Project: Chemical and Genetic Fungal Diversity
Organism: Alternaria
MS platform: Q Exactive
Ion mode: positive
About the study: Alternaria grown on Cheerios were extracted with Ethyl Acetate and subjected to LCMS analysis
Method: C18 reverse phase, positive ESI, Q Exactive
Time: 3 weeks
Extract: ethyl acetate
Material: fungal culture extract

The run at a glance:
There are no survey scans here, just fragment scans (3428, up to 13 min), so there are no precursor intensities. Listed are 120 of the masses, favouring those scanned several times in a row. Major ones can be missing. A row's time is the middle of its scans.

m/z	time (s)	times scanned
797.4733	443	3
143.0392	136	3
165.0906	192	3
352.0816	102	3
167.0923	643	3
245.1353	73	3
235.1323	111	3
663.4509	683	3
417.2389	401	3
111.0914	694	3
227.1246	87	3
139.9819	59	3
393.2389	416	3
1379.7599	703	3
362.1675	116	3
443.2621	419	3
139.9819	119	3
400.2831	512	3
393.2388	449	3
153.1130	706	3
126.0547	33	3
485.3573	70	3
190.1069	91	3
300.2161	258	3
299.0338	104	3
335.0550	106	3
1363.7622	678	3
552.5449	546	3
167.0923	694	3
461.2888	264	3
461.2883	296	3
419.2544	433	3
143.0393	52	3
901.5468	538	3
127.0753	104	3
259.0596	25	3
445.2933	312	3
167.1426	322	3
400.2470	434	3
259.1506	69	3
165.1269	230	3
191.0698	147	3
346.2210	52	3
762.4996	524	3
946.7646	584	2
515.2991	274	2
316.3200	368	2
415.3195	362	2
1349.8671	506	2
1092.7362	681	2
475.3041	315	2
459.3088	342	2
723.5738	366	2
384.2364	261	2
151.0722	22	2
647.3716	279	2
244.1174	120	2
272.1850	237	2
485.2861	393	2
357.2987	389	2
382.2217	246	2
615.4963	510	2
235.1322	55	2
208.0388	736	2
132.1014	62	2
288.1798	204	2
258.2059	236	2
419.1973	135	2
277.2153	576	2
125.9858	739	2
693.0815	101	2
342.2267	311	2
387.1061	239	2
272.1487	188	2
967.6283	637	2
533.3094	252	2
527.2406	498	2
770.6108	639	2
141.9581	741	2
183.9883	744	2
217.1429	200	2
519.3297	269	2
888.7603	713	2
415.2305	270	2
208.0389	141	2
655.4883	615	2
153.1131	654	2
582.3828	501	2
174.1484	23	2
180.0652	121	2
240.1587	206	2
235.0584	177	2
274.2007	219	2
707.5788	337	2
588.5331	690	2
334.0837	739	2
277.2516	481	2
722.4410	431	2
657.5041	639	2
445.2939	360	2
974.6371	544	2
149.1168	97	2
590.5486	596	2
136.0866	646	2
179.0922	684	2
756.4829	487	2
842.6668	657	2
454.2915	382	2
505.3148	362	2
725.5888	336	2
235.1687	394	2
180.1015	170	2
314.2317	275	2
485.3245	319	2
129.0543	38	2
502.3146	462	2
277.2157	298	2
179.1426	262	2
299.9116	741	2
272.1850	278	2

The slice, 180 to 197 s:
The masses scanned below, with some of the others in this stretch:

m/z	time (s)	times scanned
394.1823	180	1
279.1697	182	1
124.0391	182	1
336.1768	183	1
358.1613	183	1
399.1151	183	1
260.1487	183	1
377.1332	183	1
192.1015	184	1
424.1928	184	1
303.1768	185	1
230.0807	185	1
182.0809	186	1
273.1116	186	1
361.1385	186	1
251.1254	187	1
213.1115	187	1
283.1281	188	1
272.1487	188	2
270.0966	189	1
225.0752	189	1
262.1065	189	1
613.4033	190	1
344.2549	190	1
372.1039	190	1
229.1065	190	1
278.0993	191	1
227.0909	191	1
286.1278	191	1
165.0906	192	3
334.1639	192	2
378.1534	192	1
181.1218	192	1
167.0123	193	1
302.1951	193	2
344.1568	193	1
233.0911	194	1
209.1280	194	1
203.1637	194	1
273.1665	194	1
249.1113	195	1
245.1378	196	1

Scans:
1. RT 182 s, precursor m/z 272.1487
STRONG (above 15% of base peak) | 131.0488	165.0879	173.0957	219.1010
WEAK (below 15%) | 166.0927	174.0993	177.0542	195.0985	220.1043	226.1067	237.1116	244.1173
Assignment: C13H22NO5+; most likely C13H18O5 as [M+NH4]+. No structure assigned. Estimated probability 0.78.
Annotated peaks: 131.0488: C9H7O+; 173.0957: C12H13O+; 177.0542: C10H9O3+; 219.1010: C13H15O3+ (loss of 2 H2O + NH3); 226.1067: C11H16NO4+ (loss of C2H6O); 244.1173: C11H18NO5+ (loss of C2H4)
Possible structures for C13H18O5 [M+NH4]+ (probability): 0.19 Stachyline E, CC(C)(O)C(O)COc1ccc(CC(=O)O)cc1; 0.81 none of these

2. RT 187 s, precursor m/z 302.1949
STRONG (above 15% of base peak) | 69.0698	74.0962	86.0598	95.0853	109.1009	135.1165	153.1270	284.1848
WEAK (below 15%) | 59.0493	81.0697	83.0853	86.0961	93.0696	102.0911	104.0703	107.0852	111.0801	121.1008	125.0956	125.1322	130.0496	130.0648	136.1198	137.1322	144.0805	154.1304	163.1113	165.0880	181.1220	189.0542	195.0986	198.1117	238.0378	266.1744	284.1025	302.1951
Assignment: C15H28NO5+; most likely C15H27NO5 as [M+H]+. No structure assigned. Estimated probability 0.89.
Annotated peaks: 59.0493: C3H7O+; 69.0698: C5H9+; 74.0962: C4H12N+; 81.0697: C6H9+; 83.0853: C6H11+; 86.0598: C4H8NO+; 86.0961: C5H12N+; 93.0696: C7H9+; 95.0853: C7H11+; 102.0911: C5H12NO+; 104.0703: C4H10NO2+ (loss of C11H18O3); 107.0852: C8H11+ (loss of C7H17NO5); 109.1009: C8H13+ (loss of C7H15NO5); 111.0801: C7H11O+ (loss of C8H17NO4); 125.0956: C8H13O+ (loss of C7H15NO4); 125.1322: C9H17+ (loss of C6H11NO5); 130.0496: C5H8NO3+ (loss of C10H20O2); 130.0648: C9H8N+; 135.1165: C10H15+ (loss of C5H13NO5); 137.1322: C10H17+ (loss of C5H11NO5); 144.0805: C10H10N+; 153.1270: C10H17O+ (loss of C5H11NO4); 163.1113: C11H15O+; 181.1220: C11H17O2+ (loss of C4H11NO3); 198.1117: C10H16NO3+ (loss of C5H12O2); 266.1744: C15H24NO3+ (loss of 2 H2O); 284.1848: C15H26NO4+ (loss of H2O); 302.1951: C15H28NO5+ (precursor)

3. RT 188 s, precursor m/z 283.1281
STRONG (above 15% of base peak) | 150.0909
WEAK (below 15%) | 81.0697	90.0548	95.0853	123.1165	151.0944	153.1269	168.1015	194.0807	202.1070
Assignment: Best ion formula, uncertain: C13H19N2O5+. A better scan would help confirm this. Estimated probability 0.81.
Annotated peaks: 81.0697: C6H9+; 150.0909: C9H12NO+ (loss of C4H7NO4); 168.1015: C9H14NO2+ (loss of C4H5NO3); 194.0807: C10H12NO3+ (loss of C3H7NO2)
Possible structures for C13H15NO5 [M+NH4]+ (probability): 0.12 CC(=O)NC(C(=O)O)C(OC(C)=O)c1ccccc1 (in silico); 0.88 none of these

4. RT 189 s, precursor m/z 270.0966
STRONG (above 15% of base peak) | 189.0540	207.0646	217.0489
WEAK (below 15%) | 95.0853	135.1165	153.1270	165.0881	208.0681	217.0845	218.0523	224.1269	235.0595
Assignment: C12H16NO6+; most likely C12H12O6 as [M+NH4]+. No structure assigned. Estimated probability 0.98.
Annotated peaks: 135.1165: C10H15+ (loss of C2HNO6); 189.0540: C11H9O3+; 207.0646: C11H11O4+ (loss of CH5NO2); 217.0489: C12H9O4+ (loss of 2 H2O + NH3); 235.0595: C12H11O5+ (loss of H2O + NH3)

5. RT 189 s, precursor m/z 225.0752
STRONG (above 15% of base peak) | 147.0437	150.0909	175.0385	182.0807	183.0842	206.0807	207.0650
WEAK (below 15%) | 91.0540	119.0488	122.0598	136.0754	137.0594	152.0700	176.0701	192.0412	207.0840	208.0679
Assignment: C11H13O5+; most likely C11H12O5 as [M+H]+. No structure assigned. Some main peaks are unassigned, so the spectrum may be mixed.

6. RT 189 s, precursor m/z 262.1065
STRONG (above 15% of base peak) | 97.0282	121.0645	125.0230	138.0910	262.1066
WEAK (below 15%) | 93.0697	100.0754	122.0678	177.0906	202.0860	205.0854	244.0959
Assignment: Ion formula C14H16NO4+; adduct and structure open. Estimated probability 1.00.
Annotated peaks: 97.0282: C5H5O2+ (loss of C9H11NO2); 100.0754: C5H10NO+ (loss of C9H6O3); 121.0645: C8H9O+ (loss of C6H7NO3); 125.0230: C6H5O3+ (loss of C8H11NO); 138.0910: C8H12NO+ (loss of C6H4O3); 202.0860: C12H12NO2+ (loss of C2H4O2); 262.1066: C14H16NO4+ (precursor)

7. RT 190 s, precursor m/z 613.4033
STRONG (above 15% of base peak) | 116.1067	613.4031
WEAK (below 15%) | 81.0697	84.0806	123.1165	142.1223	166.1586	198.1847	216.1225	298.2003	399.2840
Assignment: C32H57N2O9+; most likely C32H56N2O9 as [M+H]+. No structure assigned. Estimated probability 0.78.
Annotated peaks: 81.0697: C6H9+; 84.0806: C5H10N+; 116.1067: C6H14NO+; 142.1223: C8H16NO+; 216.1225: C10H18NO4+; 298.2003: C16H28NO4+; 613.4031: C32H57N2O9+ (precursor)

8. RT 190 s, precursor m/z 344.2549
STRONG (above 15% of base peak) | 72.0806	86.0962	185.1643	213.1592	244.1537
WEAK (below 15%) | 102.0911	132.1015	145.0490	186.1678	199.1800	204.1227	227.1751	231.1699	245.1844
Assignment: C17H34N3O4+; most likely C17H33N3O4 as [M+H]+. No structure assigned. Estimated probability 0.98. Class: Polypeptides.
Annotated peaks: 72.0806: C4H10N+; 86.0962: C5H12N+; 145.0490: C6H9O4+ (loss of C11H25N3); 185.1643: C10H21N2O+ (loss of C7H13NO3); 199.1800: C11H23N2O+ (loss of C6H11NO3); 204.1227: C9H18NO4+ (loss of C8H16N2); 213.1592: C11H21N2O2+ (loss of C6H13NO2); 231.1699: C11H23N2O3+ (loss of C6H11NO); 244.1537: C12H22NO4+ (loss of C5H12N2); 245.1844: C12H25N2O3+ (loss of C5H9NO)
Possible structures for C17H33N3O4 [M+H]+ (probability): 0.06 Val-Ile-Ile, CCC(C)C(NC(=O)C(NC(=O)C(N)C(C)C)C(C)CC)C(=O)O; 0.04 Val-Ile-Leu, CCC(C)C(NC(=O)C(N)C(C)C)C(=O)NC(CC(C)C)C(=O)O; 0.03 Val-Leu-Ile, CCC(C)C(NC(=O)C(CC(C)C)NC(=O)C(N)C(C)C)C(=O)O; 0.87 none of these

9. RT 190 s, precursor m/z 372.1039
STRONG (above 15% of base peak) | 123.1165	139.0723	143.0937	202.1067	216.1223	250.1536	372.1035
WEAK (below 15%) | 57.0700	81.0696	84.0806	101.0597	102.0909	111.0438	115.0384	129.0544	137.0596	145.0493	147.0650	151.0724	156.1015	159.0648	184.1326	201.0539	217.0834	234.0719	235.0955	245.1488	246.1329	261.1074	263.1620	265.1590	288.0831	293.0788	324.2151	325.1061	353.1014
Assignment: C17H19NNaO7+; most likely C17H19NO7 as [M+Na]+. No structure assigned. Estimated probability 0.74.
Annotated peaks: 57.0700: C4H9+; 81.0696: C6H9+; 84.0806: C5H10N+; 101.0597: C5H9O2+; 102.0909: C5H12NO+; 111.0438: C6H7O2+; 115.0384: C5H7O3+; 129.0544: C6H9O3+; 137.0596: C8H9O2+; 139.0723: C6H12NaO2+; 145.0493: C6H9O4+; 147.0650: C6H11O4+; 151.0724: C7H12NaO2+; 156.1015: C8H14NO2+; 159.0648: C7H11O4+; 201.0539: C12H9O3+ (loss of C5H10NNaO4); 202.1067: C9H16NO4+ (loss of C8H3NaO3); 217.0834: C11H14NaO3+ (loss of C6H5NO4); 235.0955: C13H15O4+ (loss of C4H4NNaO3); 288.0831: C13H15NNaO5+ (loss of C4H4O2); 372.1035: C17H19NNaO7+ (precursor)

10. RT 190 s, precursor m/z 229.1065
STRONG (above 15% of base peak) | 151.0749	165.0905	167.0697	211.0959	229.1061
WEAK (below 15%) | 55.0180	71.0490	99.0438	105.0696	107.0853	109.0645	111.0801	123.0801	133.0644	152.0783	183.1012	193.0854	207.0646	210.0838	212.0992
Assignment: C11H17O5+; most likely C11H16O5 as [M+H]+. No structure assigned. Estimated probability 0.99.
Annotated peaks: 55.0180: C3H3O+ (loss of C8H14O4); 71.0490: C4H7O+ (loss of C7H10O4); 99.0438: C5H7O2+ (loss of C6H10O3); 105.0696: C8H9+ (loss of C3H8O5); 111.0801: C7H11O+ (loss of C4H6O4); 123.0801: C8H11O+ (loss of C3H6O4); 133.0644: C9H9O+; 151.0749: C9H11O2+ (loss of C2H6O3); 165.0905: C10H13O2+ (loss of CH2O2 + H2O); 167.0697: C9H11O3+ (loss of C2H6O2); 183.1012: C10H15O3+ (loss of CH2O2); 193.0854: C11H13O3+ (loss of 2 H2O); 211.0959: C11H15O4+ (loss of H2O); 229.1061: C11H17O5+ (precursor)

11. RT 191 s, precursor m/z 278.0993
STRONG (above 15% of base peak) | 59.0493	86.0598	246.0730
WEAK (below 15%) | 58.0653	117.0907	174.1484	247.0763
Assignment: Best ion formula, uncertain: C12H17NNaO5+. Estimated probability 0.60.
Annotated peaks: 58.0653: C3H8N+; 59.0493: C3H7O+; 86.0598: C4H8NO+ (loss of C8H9NaO4); 246.0730: C11H13NNaO4+ (loss of CH4O)

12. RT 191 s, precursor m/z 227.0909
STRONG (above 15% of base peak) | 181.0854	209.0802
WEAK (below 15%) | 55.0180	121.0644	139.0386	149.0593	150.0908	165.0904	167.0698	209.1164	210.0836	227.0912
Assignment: Ion formula C11H15O5+; adduct and structure open. Estimated probability 1.00.
Annotated peaks: 55.0180: C3H3O+ (loss of C8H12O4); 121.0644: C8H9O+ (loss of C3H6O4); 139.0386: C7H7O3+ (loss of C4H8O2); 149.0593: C9H9O2+ (loss of C2H6O3); 165.0904: C10H13O2+ (loss of CH2O3); 167.0698: C9H11O3+ (loss of C2H4O2); 181.0854: C10H13O3+ (loss of CH2O2); 209.0802: C11H13O4+ (loss of H2O); 227.0912: C11H15O5+ (precursor)

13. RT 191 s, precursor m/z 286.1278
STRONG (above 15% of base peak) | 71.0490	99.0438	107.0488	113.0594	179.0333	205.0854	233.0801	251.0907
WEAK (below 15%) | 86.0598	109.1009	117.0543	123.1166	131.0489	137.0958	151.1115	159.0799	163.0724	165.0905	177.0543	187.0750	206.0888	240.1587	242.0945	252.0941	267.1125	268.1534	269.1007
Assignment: Ion formula C13H20NO6+; adduct and structure open. Estimated probability 0.99.
Annotated peaks: 71.0490: C4H7O+; 99.0438: C5H7O2+ (loss of C8H13NO4); 107.0488: C7H7O+ (loss of C6H13NO5); 109.1009: C8H13+ (loss of C5H7NO6); 113.0594: C6H9O2+ (loss of C7H11NO4); 117.0543: C5H9O3+ (loss of C8H11NO3); 131.0489: C9H7O+; 137.0958: C9H13O+ (loss of C4H7NO5); 159.0799: C11H11O+; 177.0543: C10H9O3+; 187.0750: C12H11O2+; 205.0854: C12H13O3+; 233.0801: C13H13O4+ (loss of 2 H2O + NH3); 251.0907: C13H15O5+ (loss of H2O + NH3); 269.1007: C13H17O6+ (loss of NH3)

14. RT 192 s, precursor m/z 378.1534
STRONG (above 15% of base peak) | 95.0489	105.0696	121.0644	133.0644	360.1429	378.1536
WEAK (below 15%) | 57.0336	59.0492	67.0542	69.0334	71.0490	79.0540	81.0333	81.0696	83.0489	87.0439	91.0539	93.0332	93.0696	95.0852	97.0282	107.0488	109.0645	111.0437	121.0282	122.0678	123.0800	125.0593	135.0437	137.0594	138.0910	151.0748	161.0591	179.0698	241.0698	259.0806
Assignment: Best ion formula, uncertain: C19H24NO7+. Estimated probability 0.85.
Annotated peaks: 57.0336: C3H5O+; 67.0542: C5H7+; 69.0334: C4H5O+; 71.0490: C4H7O+; 79.0540: C6H7+; 81.0333: C5H5O+; 81.0696: C6H9+; 83.0489: C5H7O+; 87.0439: C4H7O2+; 91.0539: C7H7+; 93.0332: C6H5O+; 93.0696: C7H9+; 95.0489: C6H7O+; 95.0852: C7H11+; 97.0282: C5H5O2+; 105.0696: C8H9+; 107.0488: C7H7O+; 109.0645: C7H9O+; 111.0437: C6H7O2+; 121.0282: C7H5O2+; 121.0644: C8H9O+; 123.0800: C8H11O+; 125.0593: C7H9O2+; 133.0644: C9H9O+; 135.0437: C8H7O2+; 137.0594: C8H9O2+; 138.0910: C8H12NO+; 151.0748: C9H11O2+; 161.0591: C10H9O2+; 179.0698: C10H11O3+ (loss of C9H13NO4); 241.0698: C11H13O6+ (loss of C8H11NO); 259.0806: C11H15O7+ (loss of C8H9N); 360.1429: C19H22NO6+ (loss of H2O); 378.1536: C19H24NO7+ (precursor)

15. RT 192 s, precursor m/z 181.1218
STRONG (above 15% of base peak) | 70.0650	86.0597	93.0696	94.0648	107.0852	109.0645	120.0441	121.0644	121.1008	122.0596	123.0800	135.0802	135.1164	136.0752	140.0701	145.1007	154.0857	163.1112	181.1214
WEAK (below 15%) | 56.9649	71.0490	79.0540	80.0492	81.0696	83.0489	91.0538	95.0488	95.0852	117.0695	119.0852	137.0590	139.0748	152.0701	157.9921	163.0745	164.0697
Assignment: Losses from the precursor: H2O to 163.1112, 2 H2O to 145.1007, CH2O2 to 135.1164, C2H6O to 135.0802. Low-mass fragments fit 163.1112 C11H15O+, 136.0752 C8H10NO+, 135.1164 C10H15+, 135.0802 C9H11O+, 123.0800 C8H11O+, 122.0596 C7H8NO+, 121.0644 C8H9O+, 119.0852 C9H11+, 109.0645 C7H9O+, 107.0852 C8H11+, 95.0852 C7H11+, 95.0488 C6H7O+, 93.0696 C7H9+, 91.0538 C7H7+, 83.0489 C5H7O+, 81.0696 C6H9+, 79.0540 C6H7+, 71.0490 C4H7O+.

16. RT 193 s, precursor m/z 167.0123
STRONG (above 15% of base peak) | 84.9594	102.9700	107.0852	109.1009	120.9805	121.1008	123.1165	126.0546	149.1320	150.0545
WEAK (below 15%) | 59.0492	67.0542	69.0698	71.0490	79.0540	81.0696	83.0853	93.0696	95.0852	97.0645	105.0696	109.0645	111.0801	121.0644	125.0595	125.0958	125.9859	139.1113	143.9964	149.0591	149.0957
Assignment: Probably not a sample metabolite as such: calcium adduct ion, CaC5H7N2O2+. Estimated probability 0.54.

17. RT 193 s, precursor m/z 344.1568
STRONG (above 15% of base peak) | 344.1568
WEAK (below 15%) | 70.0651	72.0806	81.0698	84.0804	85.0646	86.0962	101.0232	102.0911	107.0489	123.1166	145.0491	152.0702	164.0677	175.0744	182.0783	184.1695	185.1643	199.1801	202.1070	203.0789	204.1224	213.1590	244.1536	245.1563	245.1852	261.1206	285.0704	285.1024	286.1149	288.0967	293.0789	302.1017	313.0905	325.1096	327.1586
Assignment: C16H23N3NaO4+; most likely C16H23N3O4 as [M+Na]+. No structure assigned. Estimated probability 0.72.
Annotated peaks: 70.0651: C4H8N+; 72.0806: C4H10N+; 81.0698: C6H9+; 84.0804: C5H10N+; 85.0646: C5H9O+; 86.0962: C5H12N+; 101.0232: C4H5O3+; 102.0911: C5H12NO+; 107.0489: C7H7O+; 145.0491: C6H9O4+ (loss of C10H14N3Na); 152.0702: C8H10NO2+ (loss of C8H13N2NaO2); 164.0677: C7H11NNaO2+ (loss of C9H12N2O2); 175.0744: C11H11O2+ (loss of C5H12N3NaO2); 182.0783: C7H13NNaO3+ (loss of C9H10N2O); 185.1643: C10H21N2O+ (loss of C6H2NNaO3); 202.1070: C9H16NO4+ (loss of C7H7N2Na); 203.0789: C9H12N2NaO2+ (loss of C7H11NO2); 204.1224: C9H18NO4+ (loss of C7H5N2Na); 213.1590: C11H21N2O2+ (loss of C5H2NNaO2); 244.1536: C12H22NO4+ (loss of C4HN2Na); 261.1206: C12H18N2NaO3+ (loss of C4H5NO); 286.1149: C13H17N3NaO3+ (loss of C3H6O); 344.1568: C16H23N3NaO4+ (precursor)

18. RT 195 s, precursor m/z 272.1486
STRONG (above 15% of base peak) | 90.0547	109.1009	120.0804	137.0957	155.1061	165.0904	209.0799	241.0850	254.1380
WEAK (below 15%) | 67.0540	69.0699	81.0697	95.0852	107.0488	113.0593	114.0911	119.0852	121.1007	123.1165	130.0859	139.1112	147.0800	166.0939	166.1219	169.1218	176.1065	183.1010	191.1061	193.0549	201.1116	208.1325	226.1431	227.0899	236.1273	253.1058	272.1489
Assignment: Best ion formula, uncertain: C13H22NO5+. This ion alone may not settle the call. Estimated probability 0.68.
Annotated peaks: 67.0540: C5H7+; 69.0699: C5H9+; 81.0697: C6H9+ (loss of C7H13NO5); 95.0852: C7H11+ (loss of C6H11NO5); 107.0488: C7H7O+ (loss of C6H15NO4); 109.1009: C8H13+ (loss of C5H9NO5); 113.0593: C6H9O2+ (loss of C7H13NO3); 119.0852: C9H11+ (loss of C4H11NO5); 137.0957: C9H13O+ (loss of C4H9NO4); 139.1112: C9H15O+ (loss of C4H7NO4); 147.0800: C10H11O+; 155.1061: C9H15O2+ (loss of C4H7NO3); 165.0904: C10H13O2+ (loss of C3H9NO3); 166.1219: C10H16NO+ (loss of C3H6O4); 169.1218: C10H17O2+ (loss of C3H5NO3); 176.1065: C11H14NO+; 183.1010: C10H15O3+ (loss of C3H7NO2); 191.1061: C12H15O2+; 201.1116: C10H17O4+ (loss of C3H5NO); 208.1325: C12H18NO2+ (loss of CH2O2 + H2O); 209.0799: C11H13O4+; 226.1431: C12H20NO3+ (loss of CH2O2); 227.0899: C11H15O5+ (loss of C2H7N); 236.1273: C13H18NO3+ (loss of 2 H2O); 254.1380: C13H20NO4+ (loss of H2O); 272.1489: C13H22NO5+ (precursor)

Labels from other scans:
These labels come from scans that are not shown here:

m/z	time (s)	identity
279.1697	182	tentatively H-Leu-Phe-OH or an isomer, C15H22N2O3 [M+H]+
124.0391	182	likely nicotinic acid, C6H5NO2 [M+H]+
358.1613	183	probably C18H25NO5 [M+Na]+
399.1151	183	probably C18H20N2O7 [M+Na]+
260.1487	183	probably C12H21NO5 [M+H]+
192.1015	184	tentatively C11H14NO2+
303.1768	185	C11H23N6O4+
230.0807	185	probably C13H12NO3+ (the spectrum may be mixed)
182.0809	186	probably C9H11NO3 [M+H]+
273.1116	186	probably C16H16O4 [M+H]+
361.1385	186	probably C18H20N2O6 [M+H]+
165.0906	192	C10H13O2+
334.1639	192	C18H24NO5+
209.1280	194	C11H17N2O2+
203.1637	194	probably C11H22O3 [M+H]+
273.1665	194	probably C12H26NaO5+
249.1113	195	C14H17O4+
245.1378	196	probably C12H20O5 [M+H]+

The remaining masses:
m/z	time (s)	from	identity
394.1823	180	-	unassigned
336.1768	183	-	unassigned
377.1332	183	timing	probably [M+H]+ of the molecule that gives 399.1151 (C18H20N2O7)
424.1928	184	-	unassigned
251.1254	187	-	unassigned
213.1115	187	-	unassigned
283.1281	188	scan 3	tentatively C13H19N2O5+
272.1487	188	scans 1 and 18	probably C13H18O5 [M+NH4]+
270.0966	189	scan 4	probably C12H12O6 [M+NH4]+
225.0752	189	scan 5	probably C11H12O5 [M+H]+ (the spectrum may be mixed)
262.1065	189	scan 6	C14H16NO4+
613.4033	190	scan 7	probably C32H56N2O9 [M+H]+
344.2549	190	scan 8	probably C17H33N3O4 [M+H]+
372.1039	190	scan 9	probably C17H19NO7 [M+Na]+
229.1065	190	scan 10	probably C11H16O5 [M+H]+
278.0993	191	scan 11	tentatively C12H17NNaO5+
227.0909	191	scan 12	C11H15O5+
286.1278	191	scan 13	C13H20NO6+
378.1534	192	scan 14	tentatively C19H24NO7+
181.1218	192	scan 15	unassigned
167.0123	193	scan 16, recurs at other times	probably a calcium adduct ion (perhaps background, or a peak's tail)
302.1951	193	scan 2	probably C15H27NO5 [M+H]+
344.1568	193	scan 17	probably C16H23N3O4 [M+Na]+
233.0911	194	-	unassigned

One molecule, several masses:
- At 183 s, 2 masses probably come from one molecule, C18H20N2O7: 399.1151 [M+Na]+ and 377.1332 [M+H]+.